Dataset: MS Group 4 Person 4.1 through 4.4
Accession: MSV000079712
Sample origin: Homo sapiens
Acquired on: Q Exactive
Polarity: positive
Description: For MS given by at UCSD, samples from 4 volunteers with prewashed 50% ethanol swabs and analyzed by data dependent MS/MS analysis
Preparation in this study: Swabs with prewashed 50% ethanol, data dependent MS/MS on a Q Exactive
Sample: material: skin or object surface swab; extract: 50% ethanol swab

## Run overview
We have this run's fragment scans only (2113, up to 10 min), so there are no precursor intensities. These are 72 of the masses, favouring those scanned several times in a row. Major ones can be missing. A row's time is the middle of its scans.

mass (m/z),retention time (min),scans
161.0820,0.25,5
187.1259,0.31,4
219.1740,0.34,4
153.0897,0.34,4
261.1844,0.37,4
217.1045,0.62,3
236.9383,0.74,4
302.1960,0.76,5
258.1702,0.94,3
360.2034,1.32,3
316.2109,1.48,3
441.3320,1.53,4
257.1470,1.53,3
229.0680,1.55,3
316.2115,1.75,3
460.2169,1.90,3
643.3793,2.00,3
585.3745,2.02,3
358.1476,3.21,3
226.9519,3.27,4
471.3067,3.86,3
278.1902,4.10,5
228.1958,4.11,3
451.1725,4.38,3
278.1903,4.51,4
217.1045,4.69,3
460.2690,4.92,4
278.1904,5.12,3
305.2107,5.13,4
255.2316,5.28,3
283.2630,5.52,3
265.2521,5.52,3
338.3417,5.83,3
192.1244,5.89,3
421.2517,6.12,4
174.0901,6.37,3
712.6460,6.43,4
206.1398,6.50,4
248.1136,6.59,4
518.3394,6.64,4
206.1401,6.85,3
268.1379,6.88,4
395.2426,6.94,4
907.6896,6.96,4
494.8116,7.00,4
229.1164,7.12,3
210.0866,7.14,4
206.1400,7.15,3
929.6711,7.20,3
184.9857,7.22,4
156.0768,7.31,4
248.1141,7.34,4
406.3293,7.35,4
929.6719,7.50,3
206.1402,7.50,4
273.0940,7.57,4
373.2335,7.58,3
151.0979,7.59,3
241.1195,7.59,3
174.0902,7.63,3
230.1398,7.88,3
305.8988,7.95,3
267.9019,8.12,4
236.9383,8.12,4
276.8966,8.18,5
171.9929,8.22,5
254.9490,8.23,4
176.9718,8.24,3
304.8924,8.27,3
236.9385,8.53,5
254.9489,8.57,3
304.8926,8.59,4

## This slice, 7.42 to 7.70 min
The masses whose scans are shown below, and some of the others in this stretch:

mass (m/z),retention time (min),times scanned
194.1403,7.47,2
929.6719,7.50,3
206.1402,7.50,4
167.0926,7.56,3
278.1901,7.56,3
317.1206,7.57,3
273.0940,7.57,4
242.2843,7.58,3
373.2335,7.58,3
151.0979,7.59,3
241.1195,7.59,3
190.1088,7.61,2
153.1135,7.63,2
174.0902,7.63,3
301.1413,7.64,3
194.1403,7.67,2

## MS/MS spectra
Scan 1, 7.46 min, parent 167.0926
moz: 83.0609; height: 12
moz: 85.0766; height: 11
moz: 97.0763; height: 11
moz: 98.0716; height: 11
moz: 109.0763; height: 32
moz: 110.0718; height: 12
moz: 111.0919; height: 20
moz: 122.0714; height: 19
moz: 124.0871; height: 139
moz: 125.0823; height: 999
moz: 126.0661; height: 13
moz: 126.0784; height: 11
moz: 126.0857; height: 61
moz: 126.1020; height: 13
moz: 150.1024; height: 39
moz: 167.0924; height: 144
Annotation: Ion C7H11N4O+, likely [M+H]+ of C7H10N4O; structure open. (p = 0.95). Likely class: Organonitrogen compounds.
Peak formulas, by exact mass: m/z 167.0924 C7H11N4O+ (precursor); m/z 125.0823 C5H9N4+ (loss of C2H2O); m/z 124.0871 C6H10N3+ (loss of HNCO)
Candidates for C7H10N4O [M+H]+, with the chance of each: CC(=O)Nc1nc(C)nc(C)n1 (in silico) 0.06; CC(=O)Nc1nnc(C)c(C)n1 (in silico) 0.05; N-[6-(methylamino)pyrimidin-4-yl]acetamide, CNc1cc(NC(C)=O)ncn1 0.04; none of these 0.85

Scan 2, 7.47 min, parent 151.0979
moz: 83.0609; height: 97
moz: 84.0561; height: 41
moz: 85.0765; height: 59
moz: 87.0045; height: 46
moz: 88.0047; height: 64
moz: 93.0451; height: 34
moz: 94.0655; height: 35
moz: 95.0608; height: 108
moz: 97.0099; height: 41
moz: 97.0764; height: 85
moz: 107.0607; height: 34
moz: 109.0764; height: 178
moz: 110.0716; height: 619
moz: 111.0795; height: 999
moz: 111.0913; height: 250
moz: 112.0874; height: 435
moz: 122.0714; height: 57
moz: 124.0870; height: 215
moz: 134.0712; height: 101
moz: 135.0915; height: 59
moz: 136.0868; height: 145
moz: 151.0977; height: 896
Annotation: Composition C7H11N4+; not identified further. May be an in-source fragment. (p = 0.99).
Peak formulas, by exact mass: m/z 151.0977 C7H11N4+ (precursor); m/z 134.0712 C7H8N3+ (loss of NH3); m/z 124.0870 C6H10N3+ (loss of HCN); m/z 122.0714 C6H8N3+ (loss of CH3N); m/z 112.0874 C5H10N3+ (loss of C2HN); m/z 111.0913 C6H11N2+ (loss of CN2); m/z 110.0716 C5H8N3+ (loss of C2H3N); m/z 109.0764 C6H9N2+ (loss of CH2N2); m/z 97.0764 C5H9N2+ (loss of C2H2N2); m/z 95.0608 C5H7N2+ (loss of C2H4N2); m/z 85.0765 C4H9N2+ (loss of C3H2N2); m/z 84.0561 C3H6N3+ (loss of C4H5N); m/z 83.0609 C4H7N2+ (loss of C3H4N2)

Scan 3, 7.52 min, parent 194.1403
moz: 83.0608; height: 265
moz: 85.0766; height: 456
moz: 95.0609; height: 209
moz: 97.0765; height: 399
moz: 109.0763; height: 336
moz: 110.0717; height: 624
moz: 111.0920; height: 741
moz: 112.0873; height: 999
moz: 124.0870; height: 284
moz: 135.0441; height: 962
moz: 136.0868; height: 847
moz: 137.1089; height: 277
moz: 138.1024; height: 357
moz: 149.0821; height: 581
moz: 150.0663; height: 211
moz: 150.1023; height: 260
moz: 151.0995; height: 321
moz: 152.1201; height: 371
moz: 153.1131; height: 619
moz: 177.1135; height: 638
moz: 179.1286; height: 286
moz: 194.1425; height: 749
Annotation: Composition C9H16N5+; not identified further. (p = 0.99).
Peak formulas, by exact mass: m/z 194.1425 C9H16N5+ (precursor); m/z 153.1131 C7H13N4+ (loss of C2H3N); m/z 150.1023 C8H12N3+ (loss of CH4N2); m/z 149.0821 C7H9N4+ (loss of C2H7N); m/z 138.1024 C7H12N3+ (loss of C2H4N2); m/z 136.0868 C7H10N3+ (loss of C2H6N2); m/z 124.0870 C6H10N3+ (loss of C3H6N2); m/z 112.0873 C5H10N3+ (loss of C4H6N2); m/z 111.0920 C6H11N2+ (loss of C3H5N3); m/z 110.0717 C5H8N3+ (loss of C4H8N2); m/z 109.0763 C6H9N2+ (loss of C3H7N3); m/z 97.0765 C5H9N2+ (loss of C4H7N3); m/z 95.0609 C5H7N2+ (loss of C4H9N3); m/z 85.0766 C4H9N2+ (loss of C5H7N3); m/z 83.0608 C4H7N2+ (loss of C5H9N3)

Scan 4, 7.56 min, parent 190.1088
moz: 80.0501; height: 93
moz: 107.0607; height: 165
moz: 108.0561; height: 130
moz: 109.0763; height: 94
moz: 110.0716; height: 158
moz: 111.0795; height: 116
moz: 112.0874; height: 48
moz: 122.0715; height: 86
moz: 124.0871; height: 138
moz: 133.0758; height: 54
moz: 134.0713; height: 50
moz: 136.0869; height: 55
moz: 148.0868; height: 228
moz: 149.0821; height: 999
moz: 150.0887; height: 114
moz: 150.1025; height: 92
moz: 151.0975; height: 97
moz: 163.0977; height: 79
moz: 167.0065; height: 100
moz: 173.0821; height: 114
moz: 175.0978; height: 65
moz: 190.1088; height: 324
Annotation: Composition C9H12N5+; not identified further. (p = 0.97).
Peak formulas, by exact mass: m/z 190.1088 C9H12N5+ (precursor); m/z 173.0821 C9H9N4+ (loss of NH3); m/z 163.0977 C8H11N4+ (loss of HCN); m/z 151.0975 C7H11N4+ (loss of C2HN); m/z 150.1025 C8H12N3+ (loss of CN2); m/z 149.0821 C7H9N4+ (loss of C2H3N); m/z 148.0868 C8H10N3+ (loss of CH2N2); m/z 136.0869 C7H10N3+ (loss of C2H2N2); m/z 134.0713 C7H8N3+ (loss of C2H4N2); m/z 133.0758 C8H9N2+ (loss of CH3N3); m/z 124.0871 C6H10N3+ (loss of C3H2N2); m/z 122.0715 C6H8N3+ (loss of C3H4N2); m/z 112.0874 C5H10N3+ (loss of C4H2N2); m/z 110.0716 C5H8N3+ (loss of C4H4N2); m/z 109.0763 C6H9N2+ (loss of C3H3N3); m/z 108.0561 C5H6N3+ (loss of C4H6N2); m/z 107.0607 C6H7N2+ (loss of C3H5N3); m/z 80.0501 C5H6N+ (loss of C4H6N4)

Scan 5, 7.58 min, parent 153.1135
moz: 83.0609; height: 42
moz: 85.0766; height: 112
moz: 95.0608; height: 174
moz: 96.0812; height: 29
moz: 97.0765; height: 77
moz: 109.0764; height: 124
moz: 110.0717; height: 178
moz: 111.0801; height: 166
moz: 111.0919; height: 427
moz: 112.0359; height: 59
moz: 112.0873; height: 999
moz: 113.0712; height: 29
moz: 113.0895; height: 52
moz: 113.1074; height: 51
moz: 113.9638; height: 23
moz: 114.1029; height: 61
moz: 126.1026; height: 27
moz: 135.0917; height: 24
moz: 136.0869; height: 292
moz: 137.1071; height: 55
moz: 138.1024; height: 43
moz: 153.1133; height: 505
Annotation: Composition C7H13N4+; not identified further. (p = 1.00).
Peak formulas, by exact mass: m/z 153.1133 C7H13N4+ (precursor); m/z 136.0869 C7H10N3+ (loss of NH3); m/z 114.1029 C5H12N3+ (loss of C2HN); m/z 113.1074 C6H13N2+ (loss of CN2); m/z 112.0873 C5H10N3+ (loss of C2H3N); m/z 111.0919 C6H11N2+ (loss of CH2N2); m/z 110.0717 C5H8N3+ (loss of C2H5N); m/z 109.0764 C6H9N2+ (loss of CH4N2); m/z 97.0765 C5H9N2+ (loss of C2H4N2); m/z 95.0608 C5H7N2+ (loss of C2H6N2); m/z 85.0766 C4H9N2+ (loss of C3H4N2); m/z 83.0609 C4H7N2+ (loss of C3H6N2)

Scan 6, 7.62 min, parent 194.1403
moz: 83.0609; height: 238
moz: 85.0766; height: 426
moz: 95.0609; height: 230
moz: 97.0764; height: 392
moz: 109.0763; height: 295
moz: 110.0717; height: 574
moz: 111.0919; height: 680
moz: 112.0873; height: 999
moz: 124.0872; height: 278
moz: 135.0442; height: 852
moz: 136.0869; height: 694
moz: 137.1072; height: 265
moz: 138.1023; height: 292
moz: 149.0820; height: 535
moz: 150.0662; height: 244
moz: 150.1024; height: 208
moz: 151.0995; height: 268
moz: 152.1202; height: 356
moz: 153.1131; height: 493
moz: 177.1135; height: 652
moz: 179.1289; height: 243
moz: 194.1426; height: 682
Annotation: Composition C9H16N5+; not identified further. (p = 0.99).
Peak formulas, by exact mass: m/z 194.1426 C9H16N5+ (precursor); m/z 153.1131 C7H13N4+ (loss of C2H3N); m/z 150.1024 C8H12N3+ (loss of CH4N2); m/z 149.0820 C7H9N4+ (loss of C2H7N); m/z 138.1023 C7H12N3+ (loss of C2H4N2); m/z 137.1072 C8H13N2+ (loss of CH3N3); m/z 136.0869 C7H10N3+ (loss of C2H6N2); m/z 124.0872 C6H10N3+ (loss of C3H6N2); m/z 112.0873 C5H10N3+ (loss of C4H6N2); m/z 111.0919 C6H11N2+ (loss of C3H5N3); m/z 110.0717 C5H8N3+ (loss of C4H8N2); m/z 109.0763 C6H9N2+ (loss of C3H7N3); m/z 97.0764 C5H9N2+ (loss of C4H7N3); m/z 95.0609 C5H7N2+ (loss of C4H9N3); m/z 85.0766 C4H9N2+ (loss of C5H7N3); m/z 83.0609 C4H7N2+ (loss of C5H9N3)

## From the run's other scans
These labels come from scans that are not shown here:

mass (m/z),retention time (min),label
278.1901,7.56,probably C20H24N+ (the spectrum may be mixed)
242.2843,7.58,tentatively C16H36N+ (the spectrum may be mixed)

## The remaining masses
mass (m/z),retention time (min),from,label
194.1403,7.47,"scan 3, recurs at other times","C9H16N5+ (perhaps background, or a peak's tail)"
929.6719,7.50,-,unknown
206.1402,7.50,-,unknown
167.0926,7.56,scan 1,probably C7H10N4O [M+H]+
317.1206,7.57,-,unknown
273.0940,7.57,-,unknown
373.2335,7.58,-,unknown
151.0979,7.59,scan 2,C7H11N4+
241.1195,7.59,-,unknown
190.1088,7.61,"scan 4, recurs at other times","C9H12N5+ (perhaps background, or a peak's tail)"
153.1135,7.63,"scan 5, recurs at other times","C7H13N4+ (perhaps background, or a peak's tail)"
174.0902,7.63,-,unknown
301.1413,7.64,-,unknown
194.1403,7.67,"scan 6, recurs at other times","C9H16N5+ (perhaps background, or a peak's tail)"